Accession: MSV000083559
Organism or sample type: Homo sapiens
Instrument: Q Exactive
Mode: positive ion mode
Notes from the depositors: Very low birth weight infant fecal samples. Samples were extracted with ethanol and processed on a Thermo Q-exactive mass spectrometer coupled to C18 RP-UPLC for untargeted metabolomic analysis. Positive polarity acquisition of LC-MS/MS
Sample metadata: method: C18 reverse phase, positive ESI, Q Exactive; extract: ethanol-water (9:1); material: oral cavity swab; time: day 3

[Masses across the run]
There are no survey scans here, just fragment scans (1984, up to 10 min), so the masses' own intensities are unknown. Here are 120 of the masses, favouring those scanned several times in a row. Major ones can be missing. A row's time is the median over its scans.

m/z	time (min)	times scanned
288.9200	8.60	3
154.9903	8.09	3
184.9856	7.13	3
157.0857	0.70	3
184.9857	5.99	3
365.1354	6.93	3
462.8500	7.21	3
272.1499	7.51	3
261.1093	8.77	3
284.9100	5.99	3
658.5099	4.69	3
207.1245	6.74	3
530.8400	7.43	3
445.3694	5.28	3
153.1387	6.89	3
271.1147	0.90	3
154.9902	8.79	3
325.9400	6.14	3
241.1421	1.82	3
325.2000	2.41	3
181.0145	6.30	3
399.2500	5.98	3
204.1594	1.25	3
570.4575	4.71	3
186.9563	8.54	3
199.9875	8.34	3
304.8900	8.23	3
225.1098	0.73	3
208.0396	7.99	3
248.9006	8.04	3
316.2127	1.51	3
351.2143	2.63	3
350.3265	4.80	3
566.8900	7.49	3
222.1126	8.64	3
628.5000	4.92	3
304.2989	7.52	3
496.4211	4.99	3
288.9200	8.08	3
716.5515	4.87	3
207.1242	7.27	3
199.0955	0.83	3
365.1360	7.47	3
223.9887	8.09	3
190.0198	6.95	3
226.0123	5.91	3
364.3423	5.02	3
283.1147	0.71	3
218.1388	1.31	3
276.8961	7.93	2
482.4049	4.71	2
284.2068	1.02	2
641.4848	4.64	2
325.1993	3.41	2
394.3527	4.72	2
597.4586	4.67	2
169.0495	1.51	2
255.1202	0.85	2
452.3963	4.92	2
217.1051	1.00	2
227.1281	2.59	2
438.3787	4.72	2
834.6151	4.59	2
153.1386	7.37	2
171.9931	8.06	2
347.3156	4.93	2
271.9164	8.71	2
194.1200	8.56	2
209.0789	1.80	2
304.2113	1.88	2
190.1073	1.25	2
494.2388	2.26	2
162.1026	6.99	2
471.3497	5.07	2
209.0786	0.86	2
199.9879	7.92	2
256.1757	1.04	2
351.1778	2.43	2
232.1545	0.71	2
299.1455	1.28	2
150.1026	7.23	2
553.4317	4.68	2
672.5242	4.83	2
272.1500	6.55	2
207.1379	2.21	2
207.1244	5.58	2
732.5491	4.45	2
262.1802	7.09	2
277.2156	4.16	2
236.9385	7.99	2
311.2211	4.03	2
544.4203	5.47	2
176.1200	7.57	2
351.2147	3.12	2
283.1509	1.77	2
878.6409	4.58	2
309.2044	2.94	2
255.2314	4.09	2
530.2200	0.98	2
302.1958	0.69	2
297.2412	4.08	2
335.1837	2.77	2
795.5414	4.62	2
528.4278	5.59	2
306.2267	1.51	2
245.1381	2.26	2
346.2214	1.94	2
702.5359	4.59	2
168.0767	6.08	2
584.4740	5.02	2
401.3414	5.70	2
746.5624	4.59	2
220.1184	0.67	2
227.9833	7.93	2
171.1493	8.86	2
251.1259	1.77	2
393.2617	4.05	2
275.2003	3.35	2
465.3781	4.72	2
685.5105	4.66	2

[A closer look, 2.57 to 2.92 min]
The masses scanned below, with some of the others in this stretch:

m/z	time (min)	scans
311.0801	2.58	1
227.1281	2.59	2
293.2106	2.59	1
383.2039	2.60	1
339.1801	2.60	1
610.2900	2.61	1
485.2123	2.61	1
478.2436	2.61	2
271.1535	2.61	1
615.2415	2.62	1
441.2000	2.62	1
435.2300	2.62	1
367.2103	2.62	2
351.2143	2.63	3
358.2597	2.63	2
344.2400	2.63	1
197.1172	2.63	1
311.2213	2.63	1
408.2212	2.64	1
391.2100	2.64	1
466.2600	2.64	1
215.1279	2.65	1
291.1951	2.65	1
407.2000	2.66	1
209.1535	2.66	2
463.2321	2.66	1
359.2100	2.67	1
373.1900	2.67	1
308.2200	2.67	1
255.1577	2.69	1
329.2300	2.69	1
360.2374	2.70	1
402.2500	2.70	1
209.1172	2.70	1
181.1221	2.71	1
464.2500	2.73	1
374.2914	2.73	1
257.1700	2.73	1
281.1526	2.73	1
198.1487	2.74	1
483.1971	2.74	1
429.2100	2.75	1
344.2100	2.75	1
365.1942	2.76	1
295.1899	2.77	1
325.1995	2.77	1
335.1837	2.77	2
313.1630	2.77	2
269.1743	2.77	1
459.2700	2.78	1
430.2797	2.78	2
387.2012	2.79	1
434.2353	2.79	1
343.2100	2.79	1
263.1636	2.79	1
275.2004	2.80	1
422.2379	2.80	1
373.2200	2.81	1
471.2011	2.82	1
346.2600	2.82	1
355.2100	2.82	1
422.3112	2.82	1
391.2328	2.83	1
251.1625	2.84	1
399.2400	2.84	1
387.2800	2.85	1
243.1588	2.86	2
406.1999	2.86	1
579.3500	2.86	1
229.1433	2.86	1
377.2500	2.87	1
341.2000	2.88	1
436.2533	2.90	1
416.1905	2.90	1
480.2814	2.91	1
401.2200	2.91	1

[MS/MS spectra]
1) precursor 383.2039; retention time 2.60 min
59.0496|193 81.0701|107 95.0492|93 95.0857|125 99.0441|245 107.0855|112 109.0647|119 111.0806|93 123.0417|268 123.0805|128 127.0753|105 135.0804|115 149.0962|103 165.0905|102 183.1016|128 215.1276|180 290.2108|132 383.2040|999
Tentative composition C20H31O7+. This ion alone may not settle the call. Confidence 0.67.
Peaks:
  59.0496 C3H7O+
  81.0701 C6H9+
  95.0492 C6H7O+
  95.0857 C7H11+
  99.0441 C5H7O2+
  107.0855 C8H11+
  109.0647 C7H9O+
  111.0806 C7H11O+
  123.0805 C8H11O+
  127.0753 C7H11O2+
  135.0804 C9H11O+
  149.0962 C10H13O+
  165.0905 C10H13O2+
  183.1016 C10H15O3+
  215.1276 C11H19O4+
  383.2040 C20H31O7+ (precursor)

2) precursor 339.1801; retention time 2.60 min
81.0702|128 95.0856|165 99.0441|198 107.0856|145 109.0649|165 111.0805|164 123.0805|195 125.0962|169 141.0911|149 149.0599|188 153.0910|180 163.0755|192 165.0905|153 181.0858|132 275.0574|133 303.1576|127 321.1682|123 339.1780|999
Tentative composition C18H27O6+. Confidence 0.81.
Peaks:
  81.0702 C6H9+
  95.0856 C7H11+
  99.0441 C5H7O2+
  107.0856 C8H11+
  109.0649 C7H9O+
  111.0805 C7H11O+
  123.0805 C8H11O+
  125.0962 C8H13O+
  141.0911 C8H13O2+
  149.0599 C9H9O2+
  153.0910 C9H13O2+
  163.0755 C10H11O2+
  165.0905 C10H13O2+
  181.0858 C10H13O3+
  303.1576 C18H23O4+ loss of 2 H2O
  321.1682 C18H25O5+ loss of H2O
  339.1780 C18H27O6+ (precursor)

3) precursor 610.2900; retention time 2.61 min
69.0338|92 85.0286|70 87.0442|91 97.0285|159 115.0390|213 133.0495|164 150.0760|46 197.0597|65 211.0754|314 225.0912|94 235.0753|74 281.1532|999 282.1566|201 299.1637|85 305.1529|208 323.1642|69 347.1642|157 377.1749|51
[M+NH4]+ of C30H40O12; a weak lead is Aceroside III, OCC1(O)COC(OCC2OC(OC3CCCCc4ccc(O)c(c4)Oc4ccc(cc4)CC3)C(O)C(O)C2O)C1O or something close to it. Confidence 0.52.
Possible structures for C30H40O12 [M+NH4]+ (probability):
  0.34 Aceroside III, OCC1(O)COC(OCC2OC(OC3CCCCc4ccc(O)c(c4)Oc4ccc(cc4)CC3)C(O)C(O)C2O)C1O
  0.13 OCC1(O)COC(OCC2OC(OC3CCCCc4ccc(O)c(c4)Oc4cccc(c4)CC3)C(O)C(O)C2O)C1O
  0.53 not listed
Peaks:
  69.0338 C4H5O+
  85.0286 C4H5O2+
  87.0442 C4H7O2+
  97.0285 C5H5O2+
  115.0390 C5H7O3+
  133.0495 C5H9O4+
  150.0760 C5H12NO4+
  197.0597 C13H9O2+
  211.0754 C14H11O2+
  225.0912 C15H13O2+
  235.0753 C16H11O2+
  281.1532 C19H21O2+
  299.1637 C19H23O3+
  305.1529 C21H21O2+
  323.1642 C21H23O3+

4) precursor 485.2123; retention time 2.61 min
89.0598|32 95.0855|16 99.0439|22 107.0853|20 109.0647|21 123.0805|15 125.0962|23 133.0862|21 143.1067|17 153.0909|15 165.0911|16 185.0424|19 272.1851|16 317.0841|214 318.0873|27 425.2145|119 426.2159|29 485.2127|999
Tentative composition C25H34NaO8+. This ion alone may not settle the call.

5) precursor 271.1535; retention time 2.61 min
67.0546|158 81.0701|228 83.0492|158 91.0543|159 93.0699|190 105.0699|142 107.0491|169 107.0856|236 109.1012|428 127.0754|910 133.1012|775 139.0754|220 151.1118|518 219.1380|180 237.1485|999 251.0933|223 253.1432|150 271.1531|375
Tentative composition C14H23O5+. This scan alone may not settle the call. Confidence 0.69.
Peaks:
  67.0546 C5H7+
  81.0701 C6H9+
  83.0492 C5H7O+
  91.0543 C7H7+
  93.0699 C7H9+
  105.0699 C8H9+
  107.0491 C7H7O+
  107.0856 C8H11+
  109.1012 C8H13+
  127.0754 C7H11O2+
  133.1012 C10H13+
  139.0754 C8H11O2+
  151.1118 C10H15O+
  253.1432 C14H21O4+ loss of H2O
  271.1531 C14H23O5+ (precursor)

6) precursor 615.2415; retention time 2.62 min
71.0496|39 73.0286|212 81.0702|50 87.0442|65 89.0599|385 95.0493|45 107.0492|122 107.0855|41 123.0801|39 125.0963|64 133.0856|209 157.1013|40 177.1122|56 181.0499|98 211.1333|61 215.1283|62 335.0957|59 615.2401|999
Comes out with scan 3, and together they fit one molecule, C30H40O12, as [M+NH4]+ there and [M+Na]+ here. So this ion is probably C30H40NaO12+.
Peaks:
  71.0496 C4H7O+
  73.0286 C3H5O2+
  81.0702 C6H9+
  87.0442 C4H7O2+
  89.0599 C4H9O2+
  95.0493 C6H7O+
  107.0492 C7H7O+
  107.0855 C8H11+
  123.0801 C8H11O+
  125.0963 C8H13O+
  133.0856 C6H13O3+
  157.1013 C12H13+
  177.1122 C8H17O4+
  181.0499 C9H9O4+
  211.1333 C12H19O3+
  215.1283 C11H19O4+
  615.2401 C30H40NaO12+ (precursor)

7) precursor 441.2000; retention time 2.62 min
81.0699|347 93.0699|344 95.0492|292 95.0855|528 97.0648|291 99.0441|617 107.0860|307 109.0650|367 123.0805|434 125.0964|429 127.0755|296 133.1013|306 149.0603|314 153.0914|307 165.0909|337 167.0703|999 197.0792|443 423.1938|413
Small ions: 133.1013 C10H13+, 107.0860 C8H11+, 95.0855 C7H11+, 93.0699 C7H9+, 81.0699 C6H9+. No formula scored well. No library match.

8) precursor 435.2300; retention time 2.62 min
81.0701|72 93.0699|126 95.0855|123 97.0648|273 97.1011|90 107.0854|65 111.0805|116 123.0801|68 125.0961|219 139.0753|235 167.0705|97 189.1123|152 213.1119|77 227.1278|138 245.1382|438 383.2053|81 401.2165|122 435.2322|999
Tentative composition C26H36KO3+. This ion alone may not settle the call. Confidence 0.83.
Peaks:
  81.0701 C6H9+
  93.0699 C7H9+
  95.0855 C7H11+
  97.0648 C6H9O+
  97.1011 C7H13+
  107.0854 C8H11+
  111.0805 C7H11O+
  123.0801 C8H11O+
  125.0961 C8H13O+
  139.0753 C8H11O2+
  167.0705 C9H11O3+
  435.2322 C26H36KO3+ (precursor)

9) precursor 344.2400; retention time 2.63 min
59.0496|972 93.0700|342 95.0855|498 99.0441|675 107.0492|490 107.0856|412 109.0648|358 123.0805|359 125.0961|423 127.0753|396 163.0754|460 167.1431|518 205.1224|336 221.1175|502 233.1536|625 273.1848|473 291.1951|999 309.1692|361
Small ions: 107.0856 C8H11+, 95.0855 C7H11+, 93.0700 C7H9+, 59.0496 C3H7O+. No formula scored well. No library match.

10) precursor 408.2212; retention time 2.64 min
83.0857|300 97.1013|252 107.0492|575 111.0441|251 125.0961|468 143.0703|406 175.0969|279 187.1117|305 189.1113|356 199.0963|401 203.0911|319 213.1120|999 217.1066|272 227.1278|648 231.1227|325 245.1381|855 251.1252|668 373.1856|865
C18H34NO9+; most likely C18H30O9 as [M+NH4]+. No structure assigned. Confidence 0.78.
Peaks:
  83.0857 C6H11+
  97.1013 C7H13+
  107.0492 C7H7O+
  111.0441 C6H7O2+
  125.0961 C8H13O+
  143.0703 C7H11O3+
  175.0969 C8H15O4+
  187.1117 C13H15O+
  189.1113 C9H17O4+
  199.0963 C10H15O4+
  203.0911 C9H15O5+
  213.1120 C11H17O4+
  217.1066 C10H17O5+
  227.1278 C12H19O4+
  231.1227 C11H19O5+
  245.1381 C12H21O5+
  373.1856 C18H29O8+ loss of H2O + NH3

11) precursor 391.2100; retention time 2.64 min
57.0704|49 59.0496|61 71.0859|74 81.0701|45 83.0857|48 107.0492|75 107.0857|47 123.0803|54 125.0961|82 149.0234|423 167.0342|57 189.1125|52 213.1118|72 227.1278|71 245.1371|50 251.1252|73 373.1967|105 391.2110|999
C22H31O6+; most likely C22H30O6 as [M+H]+. No structure assigned. This scan alone may not settle the call. Confidence 0.74.
Peaks:
  57.0704 C4H9+
  59.0496 C3H7O+
  71.0859 C5H11+
  81.0701 C6H9+
  83.0857 C6H11+
  107.0492 C7H7O+
  107.0857 C8H11+
  123.0803 C8H11O+
  125.0961 C8H13O+
  149.0234 C8H5O3+
  167.0342 C8H7O4+
  189.1125 C9H17O4+
  213.1118 C11H17O4+
  227.1278 C12H19O4+
  245.1371 C12H21O5+
  391.2110 C22H31O6+ (precursor)

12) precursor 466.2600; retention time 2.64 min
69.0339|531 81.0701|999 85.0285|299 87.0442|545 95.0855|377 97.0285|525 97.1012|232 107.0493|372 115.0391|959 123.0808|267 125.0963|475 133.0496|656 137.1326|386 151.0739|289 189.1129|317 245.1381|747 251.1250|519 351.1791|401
Tentative composition C21H40NO10+.
Peaks:
  69.0339 C4H5O+
  81.0701 C6H9+
  85.0285 C4H5O2+
  87.0442 C4H7O2+
  95.0855 C7H11+
  97.0285 C5H5O2+
  97.1012 C7H13+
  107.0493 C7H7O+
  115.0391 C5H7O3+
  123.0808 C8H11O+
  125.0963 C8H13O+
  133.0496 C5H9O4+
  137.1326 C10H17+
  189.1129 C9H17O4+
  245.1381 C12H21O5+
  351.1791 C19H27O6+

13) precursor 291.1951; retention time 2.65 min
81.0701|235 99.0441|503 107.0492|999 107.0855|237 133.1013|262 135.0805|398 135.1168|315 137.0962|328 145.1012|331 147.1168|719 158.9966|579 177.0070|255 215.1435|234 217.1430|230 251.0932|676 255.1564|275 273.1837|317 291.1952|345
C18H27O3+; most likely C18H26O3 as [M+H]+. No structure assigned. Confidence 0.72.
Peaks:
  81.0701 C6H9+
  99.0441 C5H7O2+
  107.0492 C7H7O+
  107.0855 C8H11+
  133.1013 C10H13+
  135.0805 C9H11O+
  135.1168 C10H15+
  137.0962 C9H13O+
  145.1012 C11H13+
  147.1168 C11H15+
  215.1435 C15H19O+ loss of C3H8O2
  273.1837 C18H25O2+ loss of H2O
  291.1952 C18H27O3+ (precursor)

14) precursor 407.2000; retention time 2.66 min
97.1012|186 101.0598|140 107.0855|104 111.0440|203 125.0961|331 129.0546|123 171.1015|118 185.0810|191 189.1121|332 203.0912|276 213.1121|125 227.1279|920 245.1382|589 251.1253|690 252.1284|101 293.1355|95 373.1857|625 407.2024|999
Tentative composition C20H32NaO7+. This scan alone may not settle the call. Confidence 0.66.
Peaks:
  97.1012 C7H13+
  101.0598 C5H9O2+
  107.0855 C8H11+
  111.0440 C6H7O2+
  125.0961 C8H13O+
  129.0546 C6H9O3+
  171.1015 C9H15O3+
  185.0810 C9H13O4+
  189.1121 C9H17O4+
  203.0912 C9H15O5+
  213.1121 C11H17O4+
  227.1279 C12H19O4+
  245.1382 C12H21O5+
  251.1253 C12H20NaO4+
  293.1355 C14H22NaO5+
  407.2024 C20H32NaO7+ (precursor)

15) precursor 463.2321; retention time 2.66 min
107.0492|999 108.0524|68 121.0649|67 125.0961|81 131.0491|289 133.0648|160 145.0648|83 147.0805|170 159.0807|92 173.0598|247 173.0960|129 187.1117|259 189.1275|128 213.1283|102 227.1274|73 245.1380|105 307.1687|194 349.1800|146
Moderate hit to 2-[1,7-bis(4-hydroxyphenyl)heptan-3-yloxy]-6-(hydroxymethyl)oxane-3,4,5-triol, OCC1OC(OC(CCCCc2ccc(O)cc2)CCc2ccc(O)cc2)C(O)C(O)C1O; C25H34O8 as [M+H]+. The formula is firmer than the structure.
Peaks:
  107.0492 C7H7O+
  121.0649 C8H9O+
  131.0491 C9H7O+
  133.0648 C9H9O+
  145.0648 C10H9O+
  147.0805 C10H11O+
  159.0807 C11H11O+
  173.0598 C11H9O2+
  173.0960 C12H13O+
  187.1117 C13H15O+
  189.1275 C13H17O+
  213.1283 C15H17O+
  349.1800 C23H25O3+

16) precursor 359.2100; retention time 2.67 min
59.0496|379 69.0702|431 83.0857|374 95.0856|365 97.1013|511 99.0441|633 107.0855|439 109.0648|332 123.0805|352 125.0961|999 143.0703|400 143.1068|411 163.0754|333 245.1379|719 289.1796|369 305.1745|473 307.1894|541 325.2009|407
Small ions: 107.0855 C8H11+, 97.1013 C7H13+, 95.0856 C7H11+, 83.0857 C6H11+, 69.0702 C5H9+, 59.0496 C3H7O+. No formula scored well. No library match.

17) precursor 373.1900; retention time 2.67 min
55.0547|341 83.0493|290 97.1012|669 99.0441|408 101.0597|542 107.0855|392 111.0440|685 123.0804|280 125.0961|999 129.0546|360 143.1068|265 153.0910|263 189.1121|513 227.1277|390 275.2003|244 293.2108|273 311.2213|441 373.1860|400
Small ions: 107.0855 C8H11+, 97.1012 C7H13+, 55.0547 C4H7+. No formula scored well. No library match.

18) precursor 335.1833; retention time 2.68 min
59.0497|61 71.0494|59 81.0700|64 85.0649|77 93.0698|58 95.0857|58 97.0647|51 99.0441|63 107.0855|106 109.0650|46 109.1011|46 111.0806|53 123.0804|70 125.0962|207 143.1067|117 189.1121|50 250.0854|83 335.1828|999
Tentative composition C17H28NaO5+. This scan alone may not settle the call. Confidence 0.78.
Peaks:
  59.0497 C3H7O+
  71.0494 C4H7O+
  81.0700 C6H9+
  85.0649 C5H9O+
  93.0698 C7H9+
  95.0857 C7H11+
  97.0647 C6H9O+
  99.0441 C5H7O2+
  107.0855 C8H11+
  109.0650 C7H9O+
  109.1011 C8H13+
  111.0806 C7H11O+
  123.0804 C8H11O+
  125.0962 C8H13O+
  143.1067 C8H15O2+
  189.1121 C9H17O4+
  335.1828 C17H28NaO5+ (precursor)

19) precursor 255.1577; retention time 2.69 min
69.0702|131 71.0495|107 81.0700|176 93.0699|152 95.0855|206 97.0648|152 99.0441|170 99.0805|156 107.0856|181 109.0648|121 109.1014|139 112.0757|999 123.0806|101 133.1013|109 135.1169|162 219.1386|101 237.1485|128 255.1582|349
Composition C14H23O4+; not identified further. This scan alone may not settle the call. Confidence 0.94.
Peaks:
  69.0702 C5H9+
  71.0495 C4H7O+
  81.0700 C6H9+
  93.0699 C7H9+
  95.0855 C7H11+
  97.0648 C6H9O+
  99.0441 C5H7O2+
  99.0805 C6H11O+
  107.0856 C8H11+
  109.0648 C7H9O+
  109.1014 C8H13+
  123.0806 C8H11O+
  133.1013 C10H13+
  135.1169 C10H15+
  219.1386 C14H19O2+ loss of 2 H2O
  237.1485 C14H21O3+ loss of H2O
  255.1582 C14H23O4+ (precursor)

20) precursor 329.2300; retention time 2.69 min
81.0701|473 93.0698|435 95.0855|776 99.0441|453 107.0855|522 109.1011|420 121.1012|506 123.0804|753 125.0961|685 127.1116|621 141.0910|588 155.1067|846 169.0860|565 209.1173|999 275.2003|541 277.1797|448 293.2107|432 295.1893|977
C18H33O5+; most likely C18H32O5 as [M+H]+. No structure assigned. Confidence 0.81.
Peaks:
  81.0701 C6H9+
  93.0698 C7H9+
  95.0855 C7H11+
  99.0441 C5H7O2+
  107.0855 C8H11+
  109.1011 C8H13+
  121.1012 C9H13+
  123.0804 C8H11O+
  125.0961 C8H13O+
  127.1116 C8H15O+
  141.0910 C8H13O2+
  155.1067 C9H15O2+
  169.0860 C9H13O3+
  275.2003 C18H27O2+ loss of 3 H2O
  277.1797 C17H25O3+
  293.2107 C18H29O3+ loss of 2 H2O
  295.1893 C17H27O4+

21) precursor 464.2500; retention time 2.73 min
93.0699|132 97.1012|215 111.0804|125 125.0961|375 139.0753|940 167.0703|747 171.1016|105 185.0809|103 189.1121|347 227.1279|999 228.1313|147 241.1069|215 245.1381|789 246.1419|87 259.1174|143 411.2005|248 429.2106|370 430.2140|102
Tentative composition C21H38NO10+.
Peaks:
  93.0699 C7H9+
  97.1012 C7H13+
  111.0804 C7H11O+
  125.0961 C8H13O+
  139.0753 C8H11O2+
  167.0703 C9H11O3+
  171.1016 C9H15O3+
  185.0809 C9H13O4+
  189.1121 C9H17O4+
  227.1279 C12H19O4+
  241.1069 C12H17O5+
  245.1381 C12H21O5+
  259.1174 C12H19O6+
  411.2005 C21H31O8+ loss of 2 H2O + NH3
  429.2106 C21H33O9+ loss of H2O + NH3

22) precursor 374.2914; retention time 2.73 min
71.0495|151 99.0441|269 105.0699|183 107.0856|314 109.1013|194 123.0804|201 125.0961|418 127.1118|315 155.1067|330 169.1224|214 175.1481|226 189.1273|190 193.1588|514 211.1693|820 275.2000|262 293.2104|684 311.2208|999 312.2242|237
C20H40NO5+; most likely C20H36O5 as [M+NH4]+. No structure assigned. This scan alone may not settle the call. Confidence 0.80.
Peaks:
  71.0495 C4H7O+
  99.0441 C5H7O2+
  105.0699 C8H9+
  107.0856 C8H11+
  109.1013 C8H13+
  123.0804 C8H11O+
  125.0961 C8H13O+
  127.1118 C8H15O+
  155.1067 C9H15O2+
  169.1224 C10H17O2+
  175.1481 C13H19+
  189.1273 C13H17O+
  193.1588 C13H21O+
  211.1693 C13H23O2+
  275.2000 C18H27O2+
  293.2104 C18H29O3+
  311.2208 C18H31O4+

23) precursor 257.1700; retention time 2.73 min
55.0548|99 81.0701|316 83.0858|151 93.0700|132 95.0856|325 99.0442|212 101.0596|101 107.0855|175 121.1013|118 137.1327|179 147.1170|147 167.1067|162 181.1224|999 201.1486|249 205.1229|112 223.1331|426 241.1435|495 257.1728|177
Small ions: 137.1327 C10H17+, 121.1013 C9H13+, 107.0855 C8H11+, 95.0856 C7H11+, 93.0700 C7H9+, 83.0858 C6H11+, 81.0701 C6H9+, 55.0548 C4H7+. No formula scored well. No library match.

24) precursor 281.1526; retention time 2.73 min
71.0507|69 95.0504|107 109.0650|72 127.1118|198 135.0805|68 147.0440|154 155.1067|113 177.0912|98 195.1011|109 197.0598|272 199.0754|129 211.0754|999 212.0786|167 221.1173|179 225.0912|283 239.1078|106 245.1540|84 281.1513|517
C19H21O2+; most likely C19H20O2 as [M+H]+. No structure assigned. Confidence 0.74.
Peaks:
  95.0504 C6H7O+
  109.0650 C7H9O+
  127.1118 C8H15O+
  135.0805 C9H11O+
  147.0440 C9H7O2+
  155.1067 C9H15O2+
  177.0912 C11H13O2+
  197.0598 C13H9O2+ loss of C6H12
  199.0754 C13H11O2+ loss of C6H10
  211.0754 C14H11O2+ loss of C5H10
  225.0912 C15H13O2+ loss of C4H8
  239.1078 C16H15O2+ loss of C3H6
  281.1513 C19H21O2+ (precursor)

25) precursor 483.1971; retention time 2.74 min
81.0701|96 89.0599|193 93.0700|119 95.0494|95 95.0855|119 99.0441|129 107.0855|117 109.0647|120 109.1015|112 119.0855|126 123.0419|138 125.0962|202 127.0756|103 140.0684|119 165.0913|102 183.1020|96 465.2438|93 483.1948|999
Small ions: 119.0855 C9H11+, 109.1015 C8H13+, 107.0855 C8H11+, 95.0855 C7H11+, 93.0700 C7H9+, 89.0599 C4H9O2+, 81.0701 C6H9+. Commonly read as 89.0599 (polyethylene glycol unit), though other structures fit. No formula scored well. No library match.

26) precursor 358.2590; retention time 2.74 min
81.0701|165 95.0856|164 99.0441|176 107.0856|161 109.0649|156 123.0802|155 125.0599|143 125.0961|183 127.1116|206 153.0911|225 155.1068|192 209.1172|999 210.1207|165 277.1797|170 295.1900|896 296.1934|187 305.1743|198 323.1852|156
C19H36NO5+; most likely C19H32O5 as [M+NH4]+. No structure assigned. This scan alone may not settle the call. Confidence 0.81.
Peaks:
  81.0701 C6H9+
  95.0856 C7H11+
  99.0441 C5H7O2+
  107.0856 C8H11+
  109.0649 C7H9O+
  123.0802 C8H11O+
  125.0599 C7H9O2+
  125.0961 C8H13O+
  127.1116 C8H15O+
  153.0911 C9H13O2+
  155.1068 C9H15O2+
  277.1797 C17H25O3+
  295.1900 C17H27O4+

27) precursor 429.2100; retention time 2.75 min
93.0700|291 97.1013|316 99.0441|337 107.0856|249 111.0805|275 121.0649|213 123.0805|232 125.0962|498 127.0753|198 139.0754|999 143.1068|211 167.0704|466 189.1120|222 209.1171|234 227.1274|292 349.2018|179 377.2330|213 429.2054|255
Tentative composition C21H33O9+. This scan alone may not settle the call. Confidence 0.75.
Peaks:
  93.0700 C7H9+
  97.1013 C7H13+
  99.0441 C5H7O2+
  107.0856 C8H11+
  111.0805 C7H11O+
  121.0649 C8H9O+
  123.0805 C8H11O+
  125.0962 C8H13O+
  127.0753 C7H11O2+
  139.0754 C8H11O2+
  143.1068 C8H15O2+
  167.0704 C9H11O3+
  189.1120 C9H17O4+
  209.1171 C12H17O3+
  227.1274 C12H19O4+
  349.2018 C20H29O5+ loss of CH4O4

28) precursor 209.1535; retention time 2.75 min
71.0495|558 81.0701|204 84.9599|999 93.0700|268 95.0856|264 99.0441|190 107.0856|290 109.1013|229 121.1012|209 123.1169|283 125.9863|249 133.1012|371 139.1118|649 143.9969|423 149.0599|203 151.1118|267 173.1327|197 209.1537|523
C13H21O2+; most likely C13H20O2 as [M+H]+. No structure assigned. Confidence 1.00.
Possible structures for C13H20O2 [M+H]+ (probability):
  0.14 CC(=O)C=CC12OC1(C)CCCC2(C)C
  0.86 not listed
Peaks:
  71.0495 C4H7O+
  81.0701 C6H9+
  93.0700 C7H9+
  95.0856 C7H11+
  99.0441 C5H7O2+
  107.0856 C8H11+
  109.1013 C8H13+
  121.1012 C9H13+ loss of C4H8O2
  123.1169 C9H15+ loss of C4H6O2
  133.1012 C10H13+ loss of C3H8O2
  139.1118 C9H15O+ loss of C4H6O
  151.1118 C10H15O+ loss of C3H6O
  173.1327 C13H17+ loss of 2 H2O
  209.1537 C13H21O2+ (precursor)

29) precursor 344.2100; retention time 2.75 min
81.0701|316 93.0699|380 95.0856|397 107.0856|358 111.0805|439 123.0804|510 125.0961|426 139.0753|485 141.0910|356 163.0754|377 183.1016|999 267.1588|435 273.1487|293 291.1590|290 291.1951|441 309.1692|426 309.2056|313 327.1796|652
Small ions: 107.0856 C8H11+, 95.0856 C7H11+, 93.0699 C7H9+, 81.0701 C6H9+. No formula scored well. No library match.

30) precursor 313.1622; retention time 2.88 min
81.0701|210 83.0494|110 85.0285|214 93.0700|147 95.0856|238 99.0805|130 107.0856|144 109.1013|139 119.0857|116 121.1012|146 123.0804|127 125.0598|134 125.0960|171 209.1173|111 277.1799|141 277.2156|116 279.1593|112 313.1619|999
Tentative composition C16H25O6+. This ion alone may not settle the call. Confidence 0.90.
Peaks:
  81.0701 C6H9+
  83.0494 C5H7O+
  85.0285 C4H5O2+
  93.0700 C7H9+
  95.0856 C7H11+
  99.0805 C6H11O+
  107.0856 C8H11+
  109.1013 C8H13+
  119.0857 C9H11+
  121.1012 C9H13+
  123.0804 C8H11O+
  125.0598 C7H9O2+
  125.0960 C8H13O+
  209.1173 C12H17O3+
  313.1619 C16H25O6+ (precursor)

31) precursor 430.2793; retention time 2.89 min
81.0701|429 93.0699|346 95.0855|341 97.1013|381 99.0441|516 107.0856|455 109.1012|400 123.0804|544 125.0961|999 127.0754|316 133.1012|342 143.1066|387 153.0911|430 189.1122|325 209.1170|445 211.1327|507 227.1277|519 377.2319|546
C22H40NO7+; most likely C22H36O7 as [M+NH4]+. No structure assigned. This scan alone may not settle the call. Confidence 0.89.
Peaks:
  81.0701 C6H9+
  93.0699 C7H9+
  95.0855 C7H11+
  97.1013 C7H13+
  99.0441 C5H7O2+
  107.0856 C8H11+
  109.1012 C8H13+
  123.0804 C8H11O+
  125.0961 C8H13O+
  127.0754 C7H11O2+
  133.1012 C10H13+
  143.1066 C8H15O2+
  153.0911 C9H13O2+
  189.1122 C9H17O4+
  209.1170 C12H17O3+
  211.1327 C12H19O3+
  227.1277 C12H19O4+
  377.2319 C22H33O5+ loss of 2 H2O + NH3

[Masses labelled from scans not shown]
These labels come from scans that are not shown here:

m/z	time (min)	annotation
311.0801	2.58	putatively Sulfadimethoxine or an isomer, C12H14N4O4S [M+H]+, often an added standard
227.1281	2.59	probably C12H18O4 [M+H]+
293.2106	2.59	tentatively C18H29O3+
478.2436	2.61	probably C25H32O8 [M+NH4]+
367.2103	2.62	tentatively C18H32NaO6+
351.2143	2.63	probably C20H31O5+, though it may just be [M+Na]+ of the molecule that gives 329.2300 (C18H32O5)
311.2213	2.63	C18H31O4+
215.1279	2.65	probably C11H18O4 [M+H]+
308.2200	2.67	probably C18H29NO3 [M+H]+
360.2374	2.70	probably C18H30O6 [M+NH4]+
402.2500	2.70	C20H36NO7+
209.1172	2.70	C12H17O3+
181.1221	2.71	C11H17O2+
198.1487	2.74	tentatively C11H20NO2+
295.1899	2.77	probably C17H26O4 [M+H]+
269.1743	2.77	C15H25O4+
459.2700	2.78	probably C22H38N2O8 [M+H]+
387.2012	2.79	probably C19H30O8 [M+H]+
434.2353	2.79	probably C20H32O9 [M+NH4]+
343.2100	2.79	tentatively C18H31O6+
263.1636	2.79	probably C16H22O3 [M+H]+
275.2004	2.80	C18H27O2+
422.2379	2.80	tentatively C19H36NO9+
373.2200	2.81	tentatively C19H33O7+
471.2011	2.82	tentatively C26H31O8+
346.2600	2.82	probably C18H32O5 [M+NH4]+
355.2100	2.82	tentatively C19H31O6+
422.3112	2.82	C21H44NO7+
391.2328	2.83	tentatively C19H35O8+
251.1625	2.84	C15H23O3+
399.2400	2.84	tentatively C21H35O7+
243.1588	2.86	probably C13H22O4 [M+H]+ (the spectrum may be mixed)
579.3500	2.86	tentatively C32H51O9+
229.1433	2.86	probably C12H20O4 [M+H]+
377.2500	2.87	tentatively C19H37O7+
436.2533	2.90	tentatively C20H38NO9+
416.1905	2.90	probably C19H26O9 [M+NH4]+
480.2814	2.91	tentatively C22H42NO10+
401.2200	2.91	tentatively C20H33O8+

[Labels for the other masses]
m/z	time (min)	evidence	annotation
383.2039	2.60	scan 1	tentatively C20H31O7+
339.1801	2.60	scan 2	tentatively C18H27O6+
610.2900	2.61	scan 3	tentatively Aceroside III or an isomer, C30H40O12 [M+NH4]+
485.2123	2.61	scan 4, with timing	probably [M+Na]+ of the molecule that gives 463.2321 (C25H34O8)
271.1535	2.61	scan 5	tentatively C14H23O5+
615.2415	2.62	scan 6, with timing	probably [M+Na]+ of the molecule that gives 610.2900 (tentatively Aceroside III or an isomer)
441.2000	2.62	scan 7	unassigned
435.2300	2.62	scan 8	tentatively C26H36KO3+
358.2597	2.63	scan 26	probably C19H32O5 [M+NH4]+
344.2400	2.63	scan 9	unassigned
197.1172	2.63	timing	probably [M+H-H2O]+ of the molecule that gives 215.1279 (C11H18O4)
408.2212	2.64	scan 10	probably C18H30O9 [M+NH4]+
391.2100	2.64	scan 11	probably C22H30O6 [M+H]+
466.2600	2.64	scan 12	tentatively C21H40NO10+
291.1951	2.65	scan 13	probably C18H26O3 [M+H]+
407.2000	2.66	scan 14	tentatively C20H32NaO7+
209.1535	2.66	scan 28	probably C13H20O2 [M+H]+
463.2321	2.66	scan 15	tentatively 2-[1,7-bis(4-hydroxyphenyl)heptan-3-yloxy]-6-(hydroxymethyl)oxane-3,4,5-triol or an isomer, C25H34O8 [M+H]+
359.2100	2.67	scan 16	unassigned
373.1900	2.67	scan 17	unassigned
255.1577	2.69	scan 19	probably C14H23O4+
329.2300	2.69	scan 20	probably C18H32O5 [M+H]+
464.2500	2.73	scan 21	tentatively C21H38NO10+
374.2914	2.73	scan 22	probably C20H36O5 [M+NH4]+
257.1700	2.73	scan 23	unassigned
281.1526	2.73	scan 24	probably C19H20O2 [M+H]+
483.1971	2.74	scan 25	unassigned
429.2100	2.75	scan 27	tentatively C21H33O9+
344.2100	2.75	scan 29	unassigned
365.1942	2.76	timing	probably [M+Na]+ of the molecule that gives 360.2374 (C18H30O6)
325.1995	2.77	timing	probably [M+H-H2O]+ of the molecule that gives 360.2374 (C18H30O6)
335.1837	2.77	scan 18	tentatively C17H28NaO5+
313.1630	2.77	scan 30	tentatively C16H25O6+
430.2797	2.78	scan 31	probably C22H36O7 [M+NH4]+
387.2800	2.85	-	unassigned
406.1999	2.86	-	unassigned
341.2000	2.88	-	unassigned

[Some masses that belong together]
- At 2.61 min, 2 masses probably come from one molecule, tentatively Aceroside III or an isomer (C30H40O12): 610.2900 [M+NH4]+ and 615.2415 [M+Na]+.
- At 2.65 min, 2 masses probably come from one molecule, C11H18O4: 215.1279 [M+H]+ and 197.1172 [M+H-H2O]+.
- At 2.66 min, 2 masses probably come from one molecule, tentatively 2-[1,7-bis(4-hydroxyphenyl)heptan-3-yloxy]-6-(hydroxymethyl)oxane-3,4,5-triol or an isomer (C25H34O8): 463.2321 [M+H]+ and 485.2123 [M+Na]+.
- At 2.70 min, 3 masses probably come from one molecule, C18H30O6: 360.2374 [M+NH4]+, 365.1942 [M+Na]+ and 325.1995 [M+H-H2O]+.